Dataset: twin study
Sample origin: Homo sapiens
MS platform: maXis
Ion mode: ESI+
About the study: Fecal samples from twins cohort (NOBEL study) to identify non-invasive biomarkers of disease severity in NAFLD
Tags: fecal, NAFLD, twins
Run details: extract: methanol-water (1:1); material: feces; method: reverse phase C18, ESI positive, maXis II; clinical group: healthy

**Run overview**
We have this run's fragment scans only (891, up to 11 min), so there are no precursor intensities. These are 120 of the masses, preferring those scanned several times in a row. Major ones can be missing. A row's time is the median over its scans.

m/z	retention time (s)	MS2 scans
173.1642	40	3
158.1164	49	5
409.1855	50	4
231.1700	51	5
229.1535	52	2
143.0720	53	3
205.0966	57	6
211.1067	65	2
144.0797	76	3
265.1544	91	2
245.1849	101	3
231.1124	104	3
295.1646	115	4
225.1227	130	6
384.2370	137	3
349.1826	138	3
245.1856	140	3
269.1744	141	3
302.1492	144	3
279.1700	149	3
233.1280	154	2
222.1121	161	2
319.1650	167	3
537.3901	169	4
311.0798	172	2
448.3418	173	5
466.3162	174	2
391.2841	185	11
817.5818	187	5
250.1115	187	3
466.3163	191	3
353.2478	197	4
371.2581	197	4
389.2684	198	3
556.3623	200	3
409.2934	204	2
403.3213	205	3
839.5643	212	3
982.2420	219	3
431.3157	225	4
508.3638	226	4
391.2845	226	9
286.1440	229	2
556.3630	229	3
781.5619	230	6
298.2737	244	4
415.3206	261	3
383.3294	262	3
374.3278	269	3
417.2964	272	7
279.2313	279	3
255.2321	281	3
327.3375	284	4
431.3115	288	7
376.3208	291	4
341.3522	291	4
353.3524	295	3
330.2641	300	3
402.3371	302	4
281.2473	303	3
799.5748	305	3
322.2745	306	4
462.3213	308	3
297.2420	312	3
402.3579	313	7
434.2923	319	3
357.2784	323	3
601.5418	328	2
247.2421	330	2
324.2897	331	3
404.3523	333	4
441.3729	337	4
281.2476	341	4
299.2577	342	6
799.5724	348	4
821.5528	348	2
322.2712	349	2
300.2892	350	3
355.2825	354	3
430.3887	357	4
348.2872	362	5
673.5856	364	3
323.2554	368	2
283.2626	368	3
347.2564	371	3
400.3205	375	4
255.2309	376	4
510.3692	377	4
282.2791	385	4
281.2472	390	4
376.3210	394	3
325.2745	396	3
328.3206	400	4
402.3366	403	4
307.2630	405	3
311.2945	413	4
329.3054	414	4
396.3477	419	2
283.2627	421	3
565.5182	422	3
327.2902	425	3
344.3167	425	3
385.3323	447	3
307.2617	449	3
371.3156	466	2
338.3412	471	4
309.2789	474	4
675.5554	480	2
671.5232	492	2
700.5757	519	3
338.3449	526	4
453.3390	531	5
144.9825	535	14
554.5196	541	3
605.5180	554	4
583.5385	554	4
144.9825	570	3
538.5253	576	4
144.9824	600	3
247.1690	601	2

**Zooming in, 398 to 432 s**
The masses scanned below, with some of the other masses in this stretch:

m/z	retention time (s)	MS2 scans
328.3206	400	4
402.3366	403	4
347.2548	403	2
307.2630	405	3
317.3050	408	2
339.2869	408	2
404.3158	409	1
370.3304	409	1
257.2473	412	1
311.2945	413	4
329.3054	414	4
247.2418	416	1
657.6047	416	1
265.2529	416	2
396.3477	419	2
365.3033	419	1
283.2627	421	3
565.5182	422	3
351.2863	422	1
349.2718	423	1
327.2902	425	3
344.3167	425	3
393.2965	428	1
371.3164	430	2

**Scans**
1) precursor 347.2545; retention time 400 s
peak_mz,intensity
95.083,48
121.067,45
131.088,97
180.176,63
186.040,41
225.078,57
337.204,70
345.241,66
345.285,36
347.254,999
Tentative composition C20H36NaO3+. Another ion of the same compound would help confirm this.

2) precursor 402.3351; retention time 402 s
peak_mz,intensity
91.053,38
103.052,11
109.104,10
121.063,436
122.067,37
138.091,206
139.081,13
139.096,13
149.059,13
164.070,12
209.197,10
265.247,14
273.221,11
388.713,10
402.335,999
Ion C26H44NO2+, likely [M+H]+ of C26H43NO2; structure open. Confidence 0.89. Likely class: Phenols.
Annotated peaks: 402.335 C26H44NO2+ (precursor); 138.091 C8H12NO+; 121.063 C8H9O+; 91.053 C7H7+

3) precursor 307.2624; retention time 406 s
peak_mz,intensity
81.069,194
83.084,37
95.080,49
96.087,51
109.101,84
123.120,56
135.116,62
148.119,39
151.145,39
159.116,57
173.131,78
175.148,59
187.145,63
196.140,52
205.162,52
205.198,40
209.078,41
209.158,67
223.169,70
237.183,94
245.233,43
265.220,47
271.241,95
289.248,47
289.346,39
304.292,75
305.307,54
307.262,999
Composition C20H35O2+; not identified further.

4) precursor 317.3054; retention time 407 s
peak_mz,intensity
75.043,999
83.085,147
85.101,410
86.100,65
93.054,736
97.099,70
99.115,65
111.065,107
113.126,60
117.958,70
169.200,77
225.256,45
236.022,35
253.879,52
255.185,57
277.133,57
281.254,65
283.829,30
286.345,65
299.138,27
Tentative formulas, best first: C19H41O3+, score 0.56. The first would be C19H40O3 as [M+H]+. Under C19H41O3+: assigned product ions: 225.256 C16H33+, 93.054 C3H9O3+, 85.101 C6H13+, 83.085 C6H11+, 75.043 C3H7O2+.

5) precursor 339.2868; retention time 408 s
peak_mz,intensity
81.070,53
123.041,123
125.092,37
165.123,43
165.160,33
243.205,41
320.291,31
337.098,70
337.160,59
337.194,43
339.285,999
A weak lead: MG O-16:0, C19H40O3, [M+Na]+. Confidence 0.62.
Annotated peaks: 339.285 C19H40NaO3+ (precursor); 165.123 C9H18NaO+; 125.092 C6H14NaO+; 81.070 C6H9+

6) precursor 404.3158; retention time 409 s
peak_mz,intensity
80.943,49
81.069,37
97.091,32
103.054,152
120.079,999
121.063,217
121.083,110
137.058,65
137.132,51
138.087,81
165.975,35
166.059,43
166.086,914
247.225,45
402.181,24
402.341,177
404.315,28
Composition C25H42NO3+; not identified further. A better scan would help confirm this.

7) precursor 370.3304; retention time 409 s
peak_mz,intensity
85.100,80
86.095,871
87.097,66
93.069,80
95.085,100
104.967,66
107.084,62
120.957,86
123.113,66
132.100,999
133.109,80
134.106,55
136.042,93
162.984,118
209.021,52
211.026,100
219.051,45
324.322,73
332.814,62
Composition C22H44NO3+; not identified further. A better scan would help confirm this. Much of the strong signal is not assigned to this ion.

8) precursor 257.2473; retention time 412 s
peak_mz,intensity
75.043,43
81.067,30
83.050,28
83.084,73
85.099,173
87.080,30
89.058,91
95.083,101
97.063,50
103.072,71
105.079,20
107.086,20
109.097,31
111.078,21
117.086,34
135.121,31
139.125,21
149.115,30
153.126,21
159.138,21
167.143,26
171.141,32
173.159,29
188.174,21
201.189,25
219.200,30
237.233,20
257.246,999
Composition C16H33O2+; not identified further.

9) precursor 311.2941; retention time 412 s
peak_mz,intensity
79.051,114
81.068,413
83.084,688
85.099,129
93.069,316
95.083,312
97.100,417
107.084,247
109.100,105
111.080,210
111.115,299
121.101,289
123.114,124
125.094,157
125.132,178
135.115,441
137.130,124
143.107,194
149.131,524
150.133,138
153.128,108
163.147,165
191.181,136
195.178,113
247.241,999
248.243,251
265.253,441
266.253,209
Composition C20H39O2+; not identified further. Confidence 1.00. Likely class: Fatty Acyls.
Annotated peaks: 265.253 C18H33O+ (C2H6O lost); 247.241 C18H31+; 163.147 C12H19+; 153.128 C10H17O+; 149.131 C11H17+; 143.107 C8H15O2+; 135.115 C10H15+; 125.132 C9H17+; 121.101 C9H13+; 111.115 C8H15+; 111.080 C7H11O+; 109.100 C8H13+; 107.084 C8H11+; 97.100 C7H13+; 93.069 C7H9+; 83.084 C6H11+

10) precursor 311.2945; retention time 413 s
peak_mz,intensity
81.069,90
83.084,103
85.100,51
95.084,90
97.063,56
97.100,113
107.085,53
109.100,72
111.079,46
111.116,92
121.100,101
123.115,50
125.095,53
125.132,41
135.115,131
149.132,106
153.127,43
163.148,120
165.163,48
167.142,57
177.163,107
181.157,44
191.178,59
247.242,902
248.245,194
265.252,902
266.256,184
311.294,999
C20H38O2, seen as [M+H]+: FA 18:1 ethyl ester. Compound class: fatty acid ester.
Annotated peaks: 311.294 C20H39O2+ (precursor); 265.252 C18H33O+ (C2H6O lost); 247.242 C18H31+; 181.157 C12H21O+; 167.142 C11H19O+; 165.163 C12H21+; 163.148 C12H19+; 153.127 C10H17O+; 149.132 C11H17+; 135.115 C10H15+; 125.132 C9H17+; 125.095 C8H13O+; 123.115 C9H15+; 121.100 C9H13+; 111.116 C8H15+; 111.079 C7H11O+; 109.100 C8H13+; 107.085 C8H11+; 97.100 C7H13+; 97.063 C6H9O+; 95.084 C7H11+; 85.100 C6H13+; 83.084 C6H11+; 81.069 C6H9+

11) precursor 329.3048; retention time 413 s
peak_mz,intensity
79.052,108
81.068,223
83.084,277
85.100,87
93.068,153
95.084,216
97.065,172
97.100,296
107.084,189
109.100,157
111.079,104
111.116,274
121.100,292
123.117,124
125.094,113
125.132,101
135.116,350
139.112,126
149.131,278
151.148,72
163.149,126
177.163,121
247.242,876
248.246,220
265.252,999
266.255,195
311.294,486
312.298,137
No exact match. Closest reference: MG 18:1 ([M+H]+ 357.2999), shifted by -27.9949 (-CO). So [M+H]+ of C20H40O3. The link is tentative.
Annotated peaks: 311.294 C20H39O2+ (H2O lost); 265.252 C18H33O+; 247.242 C18H31+; 177.163 C13H21+; 151.148 C11H19+; 149.131 C11H17+; 139.112 C9H15O+; 135.116 C10H15+; 125.132 C9H17+; 125.094 C8H13O+; 123.117 C9H15+; 121.100 C9H13+; 111.116 C8H15+; 111.079 C7H11O+; 109.100 C8H13+; 107.084 C8H11+; 97.100 C7H13+; 97.065 C6H9O+; 95.084 C7H11+; 85.100 C6H13+; 83.084 C6H11+

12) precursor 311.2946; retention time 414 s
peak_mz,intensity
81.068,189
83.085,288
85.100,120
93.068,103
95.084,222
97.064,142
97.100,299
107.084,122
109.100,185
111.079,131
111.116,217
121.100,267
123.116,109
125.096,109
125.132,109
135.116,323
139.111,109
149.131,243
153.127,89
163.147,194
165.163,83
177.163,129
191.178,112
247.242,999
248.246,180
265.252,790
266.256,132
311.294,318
Appears at about the same time as scan 11, and the two masses fit one molecule, C20H40O3, as [M+H]+ there and [M+H-H2O]+ here. From this scan alone: FA 18:1 ethyl ester, C20H38O2, [M+H]+ (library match). Class: fatty acid ester.
Annotated peaks: 311.294 C20H39O2+ (precursor); 265.252 C18H33O+ (C2H6O lost); 247.242 C18H31+; 165.163 C12H21+; 163.147 C12H19+; 153.127 C10H17O+; 149.131 C11H17+; 139.111 C9H15O+; 135.116 C10H15+; 125.132 C9H17+; 125.096 C8H13O+; 123.116 C9H15+; 121.100 C9H13+; 111.116 C8H15+; 111.079 C7H11O+; 109.100 C8H13+; 107.084 C8H11+; 97.100 C7H13+; 97.064 C6H9O+; 95.084 C7H11+; 93.068 C7H9+; 85.100 C6H13+; 83.085 C6H11+; 81.068 C6H9+

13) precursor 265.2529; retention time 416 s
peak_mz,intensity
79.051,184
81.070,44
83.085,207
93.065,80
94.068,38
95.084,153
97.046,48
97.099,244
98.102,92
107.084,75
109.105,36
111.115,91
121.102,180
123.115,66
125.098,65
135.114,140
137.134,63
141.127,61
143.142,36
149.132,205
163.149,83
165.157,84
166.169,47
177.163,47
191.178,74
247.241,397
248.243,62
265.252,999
Ion C18H33O+, likely [M+H-H2O]+ of C18H34O2; structure open. A better scan would help confirm this. Confidence 0.82.
Annotated peaks: 265.252 C18H33O+ (precursor); 247.241 C18H31+ (H2O lost); 191.178 C14H23+ (C4H10O lost); 177.163 C13H21+ (C5H12O lost); 149.132 C11H17+; 143.142 C9H19O+; 141.127 C9H17O+; 123.115 C9H15+; 111.115 C8H15+; 107.084 C8H11+; 95.084 C7H11+; 83.085 C6H11+; 81.070 C6H9+

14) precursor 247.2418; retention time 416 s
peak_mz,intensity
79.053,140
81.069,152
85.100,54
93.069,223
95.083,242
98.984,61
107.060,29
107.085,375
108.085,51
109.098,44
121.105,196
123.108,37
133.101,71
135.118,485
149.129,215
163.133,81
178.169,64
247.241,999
Elutes with scan 13, and the two masses fit one molecule, C18H34O2, as [M+H-H2O]+ there and [M+H-2H2O]+ here. That would make the ion C18H31+.

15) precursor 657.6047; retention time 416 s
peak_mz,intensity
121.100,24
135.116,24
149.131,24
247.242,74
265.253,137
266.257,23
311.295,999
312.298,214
Composition C40H81O6+; not identified further.

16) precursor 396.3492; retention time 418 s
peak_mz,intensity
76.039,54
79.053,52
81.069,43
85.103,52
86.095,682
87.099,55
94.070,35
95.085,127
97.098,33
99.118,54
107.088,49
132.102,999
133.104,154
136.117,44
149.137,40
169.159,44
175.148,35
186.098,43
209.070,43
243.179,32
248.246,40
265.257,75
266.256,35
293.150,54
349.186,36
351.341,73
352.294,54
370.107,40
Probably FA 18:1 amide of leucine, C24H45NO3, as [M+H]+. Confidence 0.86.
Annotated peaks: 169.159 C11H21O+; 132.102 C6H14NO2+; 95.085 C7H11+; 86.095 C5H12N+; 81.069 C6H9+; 79.053 C6H7+; 76.039 C2H6NO2+

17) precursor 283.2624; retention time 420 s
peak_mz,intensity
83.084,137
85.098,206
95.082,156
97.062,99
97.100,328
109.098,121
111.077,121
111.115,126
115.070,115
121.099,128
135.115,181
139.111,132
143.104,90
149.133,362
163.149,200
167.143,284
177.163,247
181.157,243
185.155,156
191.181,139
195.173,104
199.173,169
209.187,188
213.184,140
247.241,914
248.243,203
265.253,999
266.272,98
Elutes with scan 13, and together they fit one molecule, C18H34O2, as [M+H-H2O]+ there and [M+H]+ here. That would make the ion C18H35O2+.
Annotated peaks: 265.253 C18H33O+ (H2O lost); 247.241 C18H31+ (2 H2O lost); 213.184 C13H25O2+ (C5H10 lost); 209.187 C14H25O+ (C4H10O lost); 195.173 C13H23O+ (C5H12O lost); 181.157 C12H21O+; 167.143 C11H19O+; 149.133 C11H17+; 139.111 C9H15O+; 135.115 C10H15+; 97.100 C7H13+; 83.084 C6H11+

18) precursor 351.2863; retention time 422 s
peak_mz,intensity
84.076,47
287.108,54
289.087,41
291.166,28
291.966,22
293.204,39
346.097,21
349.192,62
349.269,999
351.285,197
Composition C20H40NaO3+; not identified further. Another ion of the same compound would help confirm this.

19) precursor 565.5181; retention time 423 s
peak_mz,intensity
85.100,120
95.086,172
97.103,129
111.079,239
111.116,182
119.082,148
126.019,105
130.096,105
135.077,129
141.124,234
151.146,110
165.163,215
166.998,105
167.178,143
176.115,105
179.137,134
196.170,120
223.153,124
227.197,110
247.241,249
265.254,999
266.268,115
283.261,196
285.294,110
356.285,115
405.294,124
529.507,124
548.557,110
Tentative composition C36H69O4+.

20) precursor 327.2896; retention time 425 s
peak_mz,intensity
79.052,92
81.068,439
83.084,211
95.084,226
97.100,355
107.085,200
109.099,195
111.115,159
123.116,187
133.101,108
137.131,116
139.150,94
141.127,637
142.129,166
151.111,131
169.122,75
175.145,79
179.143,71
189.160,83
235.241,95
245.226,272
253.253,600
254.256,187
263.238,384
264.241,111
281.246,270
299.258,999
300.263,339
Ion C20H39O3+, likely [M+H]+ of C20H38O3; structure open. Confidence 0.97.
Annotated peaks: 299.258 C18H35O3+ (C2H4 lost); 281.246 C18H33O2+ (C2H6O lost); 245.226 C18H29+; 235.241 C17H31+ (C3H8O3 lost); 179.143 C12H19O+; 169.122 C10H17O2+; 151.111 C10H15O+; 141.127 C9H17O+; 137.131 C10H17+; 133.101 C10H13+; 123.116 C9H15+; 109.099 C8H13+; 107.085 C8H11+; 97.100 C7H13+; 95.084 C7H11+; 83.084 C6H11+; 81.068 C6H9+
Chance of each structure for C20H38O3 [M+H]+: ethyl 10-oxooctadecanoate, CCCCCCCCC(=O)CCCCCCCCC(=O)OCC: 0.25; other: 0.75

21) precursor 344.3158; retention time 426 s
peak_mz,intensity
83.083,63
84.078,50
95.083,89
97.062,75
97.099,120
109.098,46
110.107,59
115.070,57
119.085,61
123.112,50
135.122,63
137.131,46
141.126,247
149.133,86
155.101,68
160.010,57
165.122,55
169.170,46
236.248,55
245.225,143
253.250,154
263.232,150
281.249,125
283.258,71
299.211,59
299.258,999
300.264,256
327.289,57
Elutes with scan 20, and together they fit one molecule, C20H38O3, as [M+H]+ there and [M+NH4]+ here. So this ion is probably C20H42NO3+.
Annotated peaks: 327.289 C20H39O3+ (NH3 lost); 299.258 C18H35O3+ (C2H7N lost); 253.250 C17H33O+ (C3H9NO2 lost); 245.225 C18H29+; 141.126 C9H17O+; 137.131 C10H17+; 119.085 C9H11+
Chance of each structure for C20H38O3 [M+NH4]+: ethyl 10-oxooctadecanoate, CCCCCCCCC(=O)CCCCCCCCC(=O)OCC: 0.10; ethyl 8-oxooctadecanoate, CCCCCCCCCCC(=O)CCCCCCC(=O)OCC: 0.04; ethyl 12-oxooctadecanoate, CCCCCCC(=O)CCCCCCCCCCC(=O)OCC: 0.04; other: 0.82

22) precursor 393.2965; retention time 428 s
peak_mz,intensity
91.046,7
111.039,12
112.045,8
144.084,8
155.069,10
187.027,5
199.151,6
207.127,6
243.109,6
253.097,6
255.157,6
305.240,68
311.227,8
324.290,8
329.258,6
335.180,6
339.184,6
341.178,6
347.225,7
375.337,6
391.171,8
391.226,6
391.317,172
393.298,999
Tentative composition C22H42NaO4+. Another ion of the same compound would help confirm this.

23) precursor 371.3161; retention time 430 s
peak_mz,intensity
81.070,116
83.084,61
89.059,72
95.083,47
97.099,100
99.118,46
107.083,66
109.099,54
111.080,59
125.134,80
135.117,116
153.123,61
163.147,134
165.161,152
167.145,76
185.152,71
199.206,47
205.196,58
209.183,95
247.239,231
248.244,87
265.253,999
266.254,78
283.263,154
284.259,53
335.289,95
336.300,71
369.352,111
Tentative composition C22H43O4+. Confidence 0.79.
Annotated peaks: 283.263 C18H35O2+ (C4H8O2 lost); 265.253 C18H33O+; 199.206 C13H27O+; 185.152 C11H21O2+; 163.147 C12H19+; 111.080 C7H11O+; 83.084 C6H11+; 81.070 C6H9+

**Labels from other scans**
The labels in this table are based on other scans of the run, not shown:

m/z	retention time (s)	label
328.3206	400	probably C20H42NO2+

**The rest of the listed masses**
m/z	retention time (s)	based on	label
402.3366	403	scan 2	probably C26H43NO2 [M+H]+
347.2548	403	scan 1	tentatively C20H36NaO3+
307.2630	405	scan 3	probably C20H35O2+
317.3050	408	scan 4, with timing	probably [M+H]+ of the molecule that gives 339.2869 (tentatively MG O-16:0)
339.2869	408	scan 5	tentatively MG O-16:0, C19H40O3 [M+Na]+
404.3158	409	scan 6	probably C25H42NO3+
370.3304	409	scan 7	probably C22H44NO3+ (the spectrum may be mixed)
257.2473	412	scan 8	probably C16H33O2+
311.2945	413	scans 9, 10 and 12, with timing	putatively FA 18:1 ethyl ester, C20H38O2 [M+H]+, though it may just be [M+H-H2O]+ of the molecule that gives 329.3054 (C20H40O3)
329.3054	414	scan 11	probably C20H40O3 [M+H]+
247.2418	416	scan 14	probably C18H31+
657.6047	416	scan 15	probably C40H81O6+
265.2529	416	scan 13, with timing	probably [M+H-H2O]+ of the molecule that gives 283.2627 (C18H34O2)
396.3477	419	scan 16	likely FA 18:1 amide of leucine, C24H45NO3 [M+H]+
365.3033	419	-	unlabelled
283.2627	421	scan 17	probably C18H34O2 [M+H]+
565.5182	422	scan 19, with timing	probably [2M+H]+ of the molecule that gives 283.2627 (C18H34O2)
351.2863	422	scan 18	probably C20H40NaO3+
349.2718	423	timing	probably [M+Na]+ of the molecule that gives 327.2902 (C20H38O3)
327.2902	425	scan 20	probably C20H38O3 [M+H]+
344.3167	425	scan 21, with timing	probably [M+NH4]+ of the molecule that gives 327.2902 (C20H38O3)
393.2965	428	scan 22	tentatively C22H42NaO4+
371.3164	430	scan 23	tentatively C22H43O4+

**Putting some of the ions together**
- At 408 s, 2 masses probably come from one molecule, tentatively MG O-16:0 (C19H40O3): 339.2869 [M+Na]+ and 317.3050 [M+H]+.
- At 421 s, 3 masses probably come from one molecule, C18H34O2: 283.2627 [M+H]+, 265.2529 [M+H-H2O]+ and 565.5182 [2M+H]+.
- At 425 s, 3 masses probably come from one molecule, C20H38O3: 327.2902 [M+H]+, 349.2718 [M+Na]+ and 344.3167 [M+NH4]+.